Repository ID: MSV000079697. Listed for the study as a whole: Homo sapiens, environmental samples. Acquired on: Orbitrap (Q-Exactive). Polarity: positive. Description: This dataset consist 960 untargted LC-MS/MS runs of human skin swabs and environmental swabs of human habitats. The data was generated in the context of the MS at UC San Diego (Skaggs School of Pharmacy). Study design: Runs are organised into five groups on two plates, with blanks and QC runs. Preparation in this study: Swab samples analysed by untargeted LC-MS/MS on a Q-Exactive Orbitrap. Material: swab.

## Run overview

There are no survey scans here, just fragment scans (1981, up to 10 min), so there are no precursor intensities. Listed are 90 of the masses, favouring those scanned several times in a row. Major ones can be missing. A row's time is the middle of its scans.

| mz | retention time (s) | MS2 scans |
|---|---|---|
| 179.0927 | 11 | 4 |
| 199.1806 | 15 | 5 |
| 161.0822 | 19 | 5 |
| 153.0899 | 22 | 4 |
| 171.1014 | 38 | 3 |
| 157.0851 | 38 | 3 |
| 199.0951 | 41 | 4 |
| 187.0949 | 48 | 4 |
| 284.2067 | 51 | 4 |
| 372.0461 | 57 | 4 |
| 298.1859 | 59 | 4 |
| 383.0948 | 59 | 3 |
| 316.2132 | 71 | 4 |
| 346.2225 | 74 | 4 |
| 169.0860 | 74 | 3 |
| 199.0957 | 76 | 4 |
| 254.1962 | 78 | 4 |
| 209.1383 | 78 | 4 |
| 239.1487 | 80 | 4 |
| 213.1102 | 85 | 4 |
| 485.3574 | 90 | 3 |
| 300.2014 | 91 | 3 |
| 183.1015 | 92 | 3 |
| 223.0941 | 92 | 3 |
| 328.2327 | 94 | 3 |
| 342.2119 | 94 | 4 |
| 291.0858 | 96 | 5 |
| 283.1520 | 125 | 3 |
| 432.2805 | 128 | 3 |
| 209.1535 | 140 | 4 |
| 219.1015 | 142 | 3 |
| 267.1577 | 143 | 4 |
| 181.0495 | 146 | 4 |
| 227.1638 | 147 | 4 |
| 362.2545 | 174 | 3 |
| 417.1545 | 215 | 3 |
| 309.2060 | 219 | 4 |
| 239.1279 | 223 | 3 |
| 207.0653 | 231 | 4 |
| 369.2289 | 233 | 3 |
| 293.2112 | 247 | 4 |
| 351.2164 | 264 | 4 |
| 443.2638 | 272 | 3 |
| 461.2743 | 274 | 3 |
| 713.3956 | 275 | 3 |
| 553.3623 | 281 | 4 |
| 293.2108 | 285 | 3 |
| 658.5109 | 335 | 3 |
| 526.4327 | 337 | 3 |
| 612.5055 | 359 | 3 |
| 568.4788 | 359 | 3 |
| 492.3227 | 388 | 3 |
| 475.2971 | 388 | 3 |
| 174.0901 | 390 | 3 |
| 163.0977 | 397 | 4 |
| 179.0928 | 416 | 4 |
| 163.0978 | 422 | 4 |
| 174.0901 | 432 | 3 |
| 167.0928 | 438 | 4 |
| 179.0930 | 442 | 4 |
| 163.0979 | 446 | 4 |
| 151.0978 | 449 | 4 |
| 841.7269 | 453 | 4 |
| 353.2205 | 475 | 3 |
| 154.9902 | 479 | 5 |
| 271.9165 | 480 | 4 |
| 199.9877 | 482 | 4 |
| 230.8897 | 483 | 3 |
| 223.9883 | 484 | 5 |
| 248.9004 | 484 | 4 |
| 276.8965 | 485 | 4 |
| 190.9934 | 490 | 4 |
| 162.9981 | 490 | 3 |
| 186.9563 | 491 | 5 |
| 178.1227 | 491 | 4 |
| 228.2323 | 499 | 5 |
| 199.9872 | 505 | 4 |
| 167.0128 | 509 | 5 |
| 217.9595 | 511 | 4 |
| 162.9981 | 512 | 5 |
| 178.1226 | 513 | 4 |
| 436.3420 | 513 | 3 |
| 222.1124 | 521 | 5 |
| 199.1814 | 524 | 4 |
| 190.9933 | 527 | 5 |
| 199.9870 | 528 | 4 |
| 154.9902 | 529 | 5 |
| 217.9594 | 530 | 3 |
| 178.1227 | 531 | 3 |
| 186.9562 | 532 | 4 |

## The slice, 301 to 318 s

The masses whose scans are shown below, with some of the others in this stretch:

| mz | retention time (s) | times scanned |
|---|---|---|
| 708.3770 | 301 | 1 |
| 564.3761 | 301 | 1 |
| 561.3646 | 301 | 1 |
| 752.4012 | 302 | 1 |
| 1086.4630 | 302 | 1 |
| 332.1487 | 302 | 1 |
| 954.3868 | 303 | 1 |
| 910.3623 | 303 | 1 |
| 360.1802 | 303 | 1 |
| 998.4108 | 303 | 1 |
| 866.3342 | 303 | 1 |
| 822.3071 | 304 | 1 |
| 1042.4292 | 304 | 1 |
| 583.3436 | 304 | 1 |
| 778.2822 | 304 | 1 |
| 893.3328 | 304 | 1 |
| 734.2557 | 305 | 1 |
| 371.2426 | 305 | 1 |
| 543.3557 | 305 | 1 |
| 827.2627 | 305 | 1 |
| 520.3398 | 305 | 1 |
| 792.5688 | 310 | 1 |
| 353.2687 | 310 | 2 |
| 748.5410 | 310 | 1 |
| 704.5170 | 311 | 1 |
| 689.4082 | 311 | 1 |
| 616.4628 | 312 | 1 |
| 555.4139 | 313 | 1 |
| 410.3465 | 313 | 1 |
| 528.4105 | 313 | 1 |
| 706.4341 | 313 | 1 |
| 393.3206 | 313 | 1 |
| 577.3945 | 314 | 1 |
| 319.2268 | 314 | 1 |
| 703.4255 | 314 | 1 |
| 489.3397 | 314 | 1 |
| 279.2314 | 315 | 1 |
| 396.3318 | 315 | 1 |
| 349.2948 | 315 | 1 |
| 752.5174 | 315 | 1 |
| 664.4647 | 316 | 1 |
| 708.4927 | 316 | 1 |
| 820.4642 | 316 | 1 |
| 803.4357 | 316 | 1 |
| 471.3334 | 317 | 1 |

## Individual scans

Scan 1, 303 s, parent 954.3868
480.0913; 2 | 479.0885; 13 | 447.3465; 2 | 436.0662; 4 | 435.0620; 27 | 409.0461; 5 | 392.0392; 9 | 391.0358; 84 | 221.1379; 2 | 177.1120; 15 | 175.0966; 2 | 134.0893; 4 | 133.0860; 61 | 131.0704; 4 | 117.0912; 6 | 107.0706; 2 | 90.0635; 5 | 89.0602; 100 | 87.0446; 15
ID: By mass alone: 89.0602 C4H9O2+, 87.0446 C4H7O2+. Often a marker: 89.0602 (polyethylene glycol unit); isomers are possible.

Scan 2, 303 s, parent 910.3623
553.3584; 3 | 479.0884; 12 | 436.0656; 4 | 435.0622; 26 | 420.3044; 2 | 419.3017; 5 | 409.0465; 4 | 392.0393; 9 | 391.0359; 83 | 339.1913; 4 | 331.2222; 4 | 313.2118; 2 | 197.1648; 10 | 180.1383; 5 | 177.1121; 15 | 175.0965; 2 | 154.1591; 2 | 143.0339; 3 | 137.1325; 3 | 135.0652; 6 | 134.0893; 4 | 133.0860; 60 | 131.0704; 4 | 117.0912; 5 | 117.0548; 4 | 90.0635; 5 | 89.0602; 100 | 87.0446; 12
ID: By mass alone: 89.0602 C4H9O2+, 87.0446 C4H7O2+. Often a marker: 89.0602 (polyethylene glycol unit); isomers are possible.

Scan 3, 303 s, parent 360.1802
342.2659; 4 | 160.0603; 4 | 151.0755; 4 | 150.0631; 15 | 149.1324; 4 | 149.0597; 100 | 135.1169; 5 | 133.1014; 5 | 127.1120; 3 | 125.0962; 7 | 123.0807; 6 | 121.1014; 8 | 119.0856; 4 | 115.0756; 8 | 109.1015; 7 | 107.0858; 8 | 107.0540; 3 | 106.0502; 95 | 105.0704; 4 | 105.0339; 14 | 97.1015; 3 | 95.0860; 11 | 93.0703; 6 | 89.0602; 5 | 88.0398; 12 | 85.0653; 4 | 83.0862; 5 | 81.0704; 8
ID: Ion formula probably C20H26NO5+. A better scan would help confirm this.
Annotated peaks:
149.1324: C11H17+
149.0597: C9H9O2+
135.1169: C10H15+
125.0962: C8H13O+
123.0807: C8H11O+
121.1014: C9H13+
115.0756: C6H11O2+
109.1015: C8H13+
107.0858: C8H11+
105.0339: C7H5O+
95.0860: C7H11+
93.0703: C7H9+
85.0653: C5H9O+
83.0862: C6H11+
81.0704: C6H9+

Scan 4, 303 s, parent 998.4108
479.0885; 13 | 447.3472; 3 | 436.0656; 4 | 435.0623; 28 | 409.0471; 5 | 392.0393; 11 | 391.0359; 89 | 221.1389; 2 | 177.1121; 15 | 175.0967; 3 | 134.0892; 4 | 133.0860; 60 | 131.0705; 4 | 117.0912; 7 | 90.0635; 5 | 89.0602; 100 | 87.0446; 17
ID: By mass alone: 89.0602 C4H9O2+, 87.0446 C4H7O2+. Often a marker: 89.0602 (polyethylene glycol unit); isomers are possible.

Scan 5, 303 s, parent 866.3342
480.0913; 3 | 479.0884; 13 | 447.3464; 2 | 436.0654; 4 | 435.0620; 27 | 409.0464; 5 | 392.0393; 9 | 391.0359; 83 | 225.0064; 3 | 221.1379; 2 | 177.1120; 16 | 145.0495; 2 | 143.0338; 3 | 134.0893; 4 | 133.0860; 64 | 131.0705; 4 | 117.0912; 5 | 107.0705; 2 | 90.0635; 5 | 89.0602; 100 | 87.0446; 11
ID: By mass alone: 89.0602 C4H9O2+, 87.0446 C4H7O2+. Often a marker: 89.0602 (polyethylene glycol unit); isomers are possible.

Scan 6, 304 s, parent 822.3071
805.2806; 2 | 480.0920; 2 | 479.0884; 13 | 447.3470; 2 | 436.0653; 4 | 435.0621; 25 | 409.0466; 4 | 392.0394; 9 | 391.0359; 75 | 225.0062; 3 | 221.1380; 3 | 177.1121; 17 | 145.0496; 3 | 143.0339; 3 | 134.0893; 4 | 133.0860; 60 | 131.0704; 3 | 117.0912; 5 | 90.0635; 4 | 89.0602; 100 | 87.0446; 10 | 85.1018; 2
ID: By mass alone: 89.0602 C4H9O2+, 87.0446 C4H7O2+. Often a marker: 89.0602 (polyethylene glycol unit); isomers are possible.

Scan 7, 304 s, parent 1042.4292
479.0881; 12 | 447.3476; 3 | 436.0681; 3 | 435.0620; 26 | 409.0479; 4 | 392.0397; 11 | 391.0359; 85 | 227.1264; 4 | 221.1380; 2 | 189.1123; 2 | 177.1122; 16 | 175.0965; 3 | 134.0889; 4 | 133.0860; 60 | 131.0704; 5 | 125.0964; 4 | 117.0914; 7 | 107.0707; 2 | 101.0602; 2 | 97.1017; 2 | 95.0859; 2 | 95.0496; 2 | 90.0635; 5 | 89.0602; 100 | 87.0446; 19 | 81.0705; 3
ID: By mass alone: 117.0914 C6H13O2+, 89.0602 C4H9O2+, 87.0446 C4H7O2+. Often a marker: 89.0602 (polyethylene glycol unit); isomers are possible.

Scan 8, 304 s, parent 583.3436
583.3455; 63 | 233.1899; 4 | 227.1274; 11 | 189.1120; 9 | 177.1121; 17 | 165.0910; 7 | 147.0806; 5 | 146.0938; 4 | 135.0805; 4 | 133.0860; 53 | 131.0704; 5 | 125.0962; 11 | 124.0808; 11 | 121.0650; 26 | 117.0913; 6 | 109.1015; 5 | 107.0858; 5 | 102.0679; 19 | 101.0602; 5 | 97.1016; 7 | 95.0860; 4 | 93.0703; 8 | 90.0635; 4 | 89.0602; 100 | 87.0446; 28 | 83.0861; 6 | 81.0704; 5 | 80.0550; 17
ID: By mass alone: 107.0858 C8H11+, 97.1016 C7H13+, 93.0703 C7H9+, 89.0602 C4H9O2+, 87.0446 C4H7O2+, 83.0861 C6H11+. Often a marker: 89.0602 (polyethylene glycol unit); isomers are possible. Tentative formulas, best first: C26H51N2O12+, score 0.12.

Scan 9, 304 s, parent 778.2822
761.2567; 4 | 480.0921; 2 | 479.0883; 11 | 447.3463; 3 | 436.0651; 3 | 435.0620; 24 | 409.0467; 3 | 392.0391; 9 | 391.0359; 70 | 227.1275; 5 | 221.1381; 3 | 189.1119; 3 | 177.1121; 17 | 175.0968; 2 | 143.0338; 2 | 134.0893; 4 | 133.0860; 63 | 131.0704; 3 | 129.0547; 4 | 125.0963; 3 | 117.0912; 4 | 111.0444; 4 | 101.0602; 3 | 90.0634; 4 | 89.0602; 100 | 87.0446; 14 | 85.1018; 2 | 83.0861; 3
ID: By mass alone: 89.0602 C4H9O2+, 87.0446 C4H7O2+. Often a marker: 89.0602 (polyethylene glycol unit); isomers are possible.

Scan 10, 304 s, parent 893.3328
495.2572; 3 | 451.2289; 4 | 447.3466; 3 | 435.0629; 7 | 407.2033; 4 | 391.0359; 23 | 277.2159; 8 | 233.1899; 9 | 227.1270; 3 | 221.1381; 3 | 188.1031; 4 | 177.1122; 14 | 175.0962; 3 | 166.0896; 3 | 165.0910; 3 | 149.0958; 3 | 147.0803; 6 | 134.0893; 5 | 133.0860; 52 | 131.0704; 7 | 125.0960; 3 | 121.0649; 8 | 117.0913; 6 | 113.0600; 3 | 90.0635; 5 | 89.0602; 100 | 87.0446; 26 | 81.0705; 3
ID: By mass alone: 89.0602 C4H9O2+, 87.0446 C4H7O2+. Often a marker: 89.0602 (polyethylene glycol unit); isomers are possible.

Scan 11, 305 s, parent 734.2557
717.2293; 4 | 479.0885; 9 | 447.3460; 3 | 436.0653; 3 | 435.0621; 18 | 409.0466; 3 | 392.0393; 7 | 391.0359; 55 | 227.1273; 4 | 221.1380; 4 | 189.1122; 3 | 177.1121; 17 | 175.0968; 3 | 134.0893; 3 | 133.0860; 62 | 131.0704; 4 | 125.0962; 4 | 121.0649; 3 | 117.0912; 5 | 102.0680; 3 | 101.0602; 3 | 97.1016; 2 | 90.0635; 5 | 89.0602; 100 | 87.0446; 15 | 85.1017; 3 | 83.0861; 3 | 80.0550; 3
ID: By mass alone: 89.0602 C4H9O2+, 87.0446 C4H7O2+. Often a marker: 89.0602 (polyethylene glycol unit); isomers are possible. Tentative formulas, best first: C37H40N3O13+, score 0.29.

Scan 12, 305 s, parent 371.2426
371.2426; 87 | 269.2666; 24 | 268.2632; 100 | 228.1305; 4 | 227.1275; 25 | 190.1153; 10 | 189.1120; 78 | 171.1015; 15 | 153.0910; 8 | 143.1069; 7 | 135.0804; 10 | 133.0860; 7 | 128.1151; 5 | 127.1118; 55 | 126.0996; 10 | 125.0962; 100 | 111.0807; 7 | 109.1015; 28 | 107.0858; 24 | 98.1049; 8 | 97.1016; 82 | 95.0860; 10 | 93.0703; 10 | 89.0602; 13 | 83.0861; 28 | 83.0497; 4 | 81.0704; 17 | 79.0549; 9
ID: C20H35O6+; most likely C20H34O6 as [M+H]+. No structure assigned.
Annotated peaks:
371.2426: C20H35O6+ (precursor)
227.1275: C12H19O4+
189.1120: C9H17O4+
171.1015: C9H15O3+
153.0910: C9H13O2+
143.1069: C8H15O2+
135.0804: C9H11O+
127.1118: C8H15O+
125.0962: C8H13O+
111.0807: C7H11O+
109.1015: C8H13+
107.0858: C8H11+
97.1016: C7H13+
95.0860: C7H11+
93.0703: C7H9+
89.0602: C4H9O2+
83.0861: C6H11+
83.0497: C5H7O+
81.0704: C6H9+
79.0549: C6H7+

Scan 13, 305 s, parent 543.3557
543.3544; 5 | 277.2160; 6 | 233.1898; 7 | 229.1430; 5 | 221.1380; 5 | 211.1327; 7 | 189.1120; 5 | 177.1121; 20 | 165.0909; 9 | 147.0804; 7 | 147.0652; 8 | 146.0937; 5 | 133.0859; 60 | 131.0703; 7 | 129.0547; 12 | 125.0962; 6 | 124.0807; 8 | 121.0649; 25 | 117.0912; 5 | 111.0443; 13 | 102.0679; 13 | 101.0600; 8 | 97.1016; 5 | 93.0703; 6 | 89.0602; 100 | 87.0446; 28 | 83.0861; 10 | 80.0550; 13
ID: By mass alone: 101.0600 C5H9O2+, 93.0703 C7H9+, 89.0602 C4H9O2+, 87.0446 C4H7O2+, 83.0861 C6H11+. Often a marker: 89.0602 (polyethylene glycol unit); isomers are possible.

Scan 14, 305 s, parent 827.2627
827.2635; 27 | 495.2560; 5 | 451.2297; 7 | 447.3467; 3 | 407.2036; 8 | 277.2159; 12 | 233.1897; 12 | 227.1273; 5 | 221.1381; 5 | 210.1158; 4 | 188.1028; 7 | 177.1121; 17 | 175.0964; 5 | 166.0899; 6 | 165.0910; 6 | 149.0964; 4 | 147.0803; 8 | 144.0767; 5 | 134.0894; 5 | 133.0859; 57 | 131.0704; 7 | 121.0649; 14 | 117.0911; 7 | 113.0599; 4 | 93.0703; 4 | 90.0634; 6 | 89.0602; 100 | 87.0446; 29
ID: By mass alone: 89.0602 C4H9O2+, 87.0446 C4H7O2+. Often a marker: 89.0602 (polyethylene glycol unit); isomers are possible.

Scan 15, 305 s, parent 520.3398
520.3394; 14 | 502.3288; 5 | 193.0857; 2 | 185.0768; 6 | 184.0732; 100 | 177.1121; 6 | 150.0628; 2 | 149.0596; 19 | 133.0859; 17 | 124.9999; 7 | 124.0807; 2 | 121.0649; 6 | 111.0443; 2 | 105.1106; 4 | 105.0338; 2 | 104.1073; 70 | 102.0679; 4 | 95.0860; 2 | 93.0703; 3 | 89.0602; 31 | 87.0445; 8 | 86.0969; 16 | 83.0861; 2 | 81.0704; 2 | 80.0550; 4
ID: LPC 18:2, C26H50NO7P, [M+H]+; lysophosphatidylcholine by its class-specific fragments.
Annotated peaks:
520.3394: C26H51NO7P+ (precursor)
502.3288: C26H49NO6P+
184.0732: C5H15NO4P+
149.0596: C9H9O2+
124.9999: C2H6O4P+
121.0649: C8H9O+
104.1073: C5H14NO+
87.0445: C4H7O2+
86.0969: C5H12N+

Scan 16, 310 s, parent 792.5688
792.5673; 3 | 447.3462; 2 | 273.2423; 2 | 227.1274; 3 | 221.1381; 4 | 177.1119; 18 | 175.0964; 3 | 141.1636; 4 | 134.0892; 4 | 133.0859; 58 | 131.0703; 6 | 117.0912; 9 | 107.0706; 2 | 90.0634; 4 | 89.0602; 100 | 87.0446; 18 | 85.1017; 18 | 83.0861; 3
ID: [M+NH4]+ of C38H78O15; a weak lead is CCCCCCCCCCOCCOCCOCCOCCOCCOCCOCCOCCOCCOCCOCCOCCOCCOCCO or something close to it. Class: Organooxygen compounds.
Annotated peaks:
792.5673: C38H82NO15+ (precursor)
131.0703: C6H11O3+
117.0912: C6H13O2+
89.0602: C4H9O2+
87.0446: C4H7O2+
85.1017: C6H13+

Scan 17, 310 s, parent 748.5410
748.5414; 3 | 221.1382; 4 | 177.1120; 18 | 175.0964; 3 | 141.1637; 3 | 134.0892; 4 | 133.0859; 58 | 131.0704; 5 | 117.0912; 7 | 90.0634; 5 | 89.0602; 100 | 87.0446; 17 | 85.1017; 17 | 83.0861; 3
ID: [M+NH4]+ of C36H74O14; a weak lead is CCCCCCCCCCOCCOCCOCCOCCOCCOCCOCCOCCOCCOCCOCCOCCOCCO or something close to it.
Annotated peaks:
748.5414: C36H78NO14+ (precursor)
131.0704: C6H11O3+
117.0912: C6H13O2+
89.0602: C4H9O2+
87.0446: C4H7O2+
85.1017: C6H13+

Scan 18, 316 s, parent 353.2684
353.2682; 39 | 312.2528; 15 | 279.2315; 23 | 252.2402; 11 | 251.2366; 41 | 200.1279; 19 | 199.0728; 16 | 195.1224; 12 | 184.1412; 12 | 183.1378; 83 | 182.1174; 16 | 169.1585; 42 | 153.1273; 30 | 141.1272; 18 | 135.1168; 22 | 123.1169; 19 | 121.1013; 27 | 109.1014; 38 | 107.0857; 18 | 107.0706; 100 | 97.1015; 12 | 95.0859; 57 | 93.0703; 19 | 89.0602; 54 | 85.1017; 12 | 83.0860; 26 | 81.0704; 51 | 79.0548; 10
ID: The ion is C21H37O4+.
Annotated peaks:
353.2682: C21H37O4+ (precursor)
279.2315: C18H31O2+
251.2366: C17H31O+
183.1378: C11H19O2+
169.1585: C11H21O+
153.1273: C10H17O+
141.1272: C9H17O+
135.1168: C10H15+
123.1169: C9H15+
121.1013: C9H13+
109.1014: C8H13+
107.0857: C8H11+
107.0706: C4H11O3+
97.1015: C7H13+
95.0859: C7H11+
93.0703: C7H9+
85.1017: C6H13+
83.0860: C6H11+
81.0704: C6H9+
79.0548: C6H7+

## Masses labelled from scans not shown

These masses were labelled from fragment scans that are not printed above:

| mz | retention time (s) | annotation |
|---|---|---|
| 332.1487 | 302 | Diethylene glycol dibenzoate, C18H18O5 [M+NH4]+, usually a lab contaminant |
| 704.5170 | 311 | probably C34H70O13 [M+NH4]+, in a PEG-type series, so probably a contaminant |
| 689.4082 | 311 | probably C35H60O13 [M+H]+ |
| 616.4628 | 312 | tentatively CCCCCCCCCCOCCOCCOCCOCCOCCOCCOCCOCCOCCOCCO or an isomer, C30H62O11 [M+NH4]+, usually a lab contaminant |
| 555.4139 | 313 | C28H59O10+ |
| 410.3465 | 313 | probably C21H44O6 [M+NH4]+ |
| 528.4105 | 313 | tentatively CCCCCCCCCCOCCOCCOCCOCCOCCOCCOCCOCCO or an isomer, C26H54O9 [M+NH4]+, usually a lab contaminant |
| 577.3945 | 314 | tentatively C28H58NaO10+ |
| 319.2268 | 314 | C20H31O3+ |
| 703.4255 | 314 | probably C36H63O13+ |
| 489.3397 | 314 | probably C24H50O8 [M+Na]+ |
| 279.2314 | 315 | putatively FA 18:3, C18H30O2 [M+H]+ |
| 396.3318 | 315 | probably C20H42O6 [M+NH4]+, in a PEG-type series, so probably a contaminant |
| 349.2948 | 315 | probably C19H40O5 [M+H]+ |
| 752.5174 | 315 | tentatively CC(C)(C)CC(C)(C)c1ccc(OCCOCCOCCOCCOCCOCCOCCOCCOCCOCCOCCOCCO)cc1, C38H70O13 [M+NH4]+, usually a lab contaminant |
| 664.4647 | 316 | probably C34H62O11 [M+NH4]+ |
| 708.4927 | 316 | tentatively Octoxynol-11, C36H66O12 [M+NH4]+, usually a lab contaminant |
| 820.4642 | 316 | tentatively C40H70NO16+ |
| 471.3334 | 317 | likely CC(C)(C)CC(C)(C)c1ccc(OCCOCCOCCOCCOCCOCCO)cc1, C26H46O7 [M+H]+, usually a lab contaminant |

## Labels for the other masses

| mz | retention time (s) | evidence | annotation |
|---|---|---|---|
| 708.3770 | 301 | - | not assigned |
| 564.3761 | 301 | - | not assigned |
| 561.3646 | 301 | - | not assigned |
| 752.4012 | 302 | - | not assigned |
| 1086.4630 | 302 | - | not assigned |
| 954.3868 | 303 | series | probably a PEG-type polymer or detergent, in a series 44.026 Da apart in neutral mass |
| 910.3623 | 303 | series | probably a PEG-type polymer or detergent, in a series 44.026 Da apart in neutral mass |
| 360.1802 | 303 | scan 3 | tentatively C20H26NO5+ |
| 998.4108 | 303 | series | probably a PEG-type polymer or detergent, in a series 44.026 Da apart in neutral mass |
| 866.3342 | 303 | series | probably a PEG-type polymer or detergent, in a series 44.026 Da apart in neutral mass |
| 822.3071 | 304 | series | probably a PEG-type polymer or detergent, in a series 44.026 Da apart in neutral mass |
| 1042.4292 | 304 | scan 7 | not assigned |
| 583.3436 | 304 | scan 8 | not assigned |
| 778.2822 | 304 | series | probably a PEG-type polymer or detergent, in a series 44.026 Da apart in neutral mass |
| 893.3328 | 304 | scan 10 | not assigned |
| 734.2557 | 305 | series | probably a PEG-type polymer or detergent, in a series 44.026 Da apart in neutral mass |
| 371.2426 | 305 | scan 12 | probably C20H34O6 [M+H]+ |
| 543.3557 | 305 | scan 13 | not assigned |
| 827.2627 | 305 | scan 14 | not assigned |
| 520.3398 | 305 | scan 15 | LPC 18:2, C26H50NO7P [M+H]+ |
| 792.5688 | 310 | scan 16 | tentatively CCCCCCCCCCOCCOCCOCCOCCOCCOCCOCCOCCOCCOCCOCCOCCOCCOCCO or an isomer, C38H78O15 [M+NH4]+, usually a lab contaminant |
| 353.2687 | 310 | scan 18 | C21H37O4+, in a PEG-type series, so probably a contaminant |
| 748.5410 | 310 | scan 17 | tentatively CCCCCCCCCCOCCOCCOCCOCCOCCOCCOCCOCCOCCOCCOCCOCCOCCO or an isomer, C36H74O14 [M+NH4]+, usually a lab contaminant |
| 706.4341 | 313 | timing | probably [M+NH4]+ of the molecule that gives 689.4082 (C35H60O13) |
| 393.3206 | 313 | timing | probably [M+H]+ of the molecule that gives 410.3465 (C21H44O6) |
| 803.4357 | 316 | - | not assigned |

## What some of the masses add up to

- At 311 s, 2 masses probably come from one molecule, C35H60O13: 689.4082 [M+H]+ and 706.4341 [M+NH4]+.
- At 313 s, 2 masses probably come from one molecule, C21H44O6: 410.3465 [M+NH4]+ and 393.3206 [M+H]+.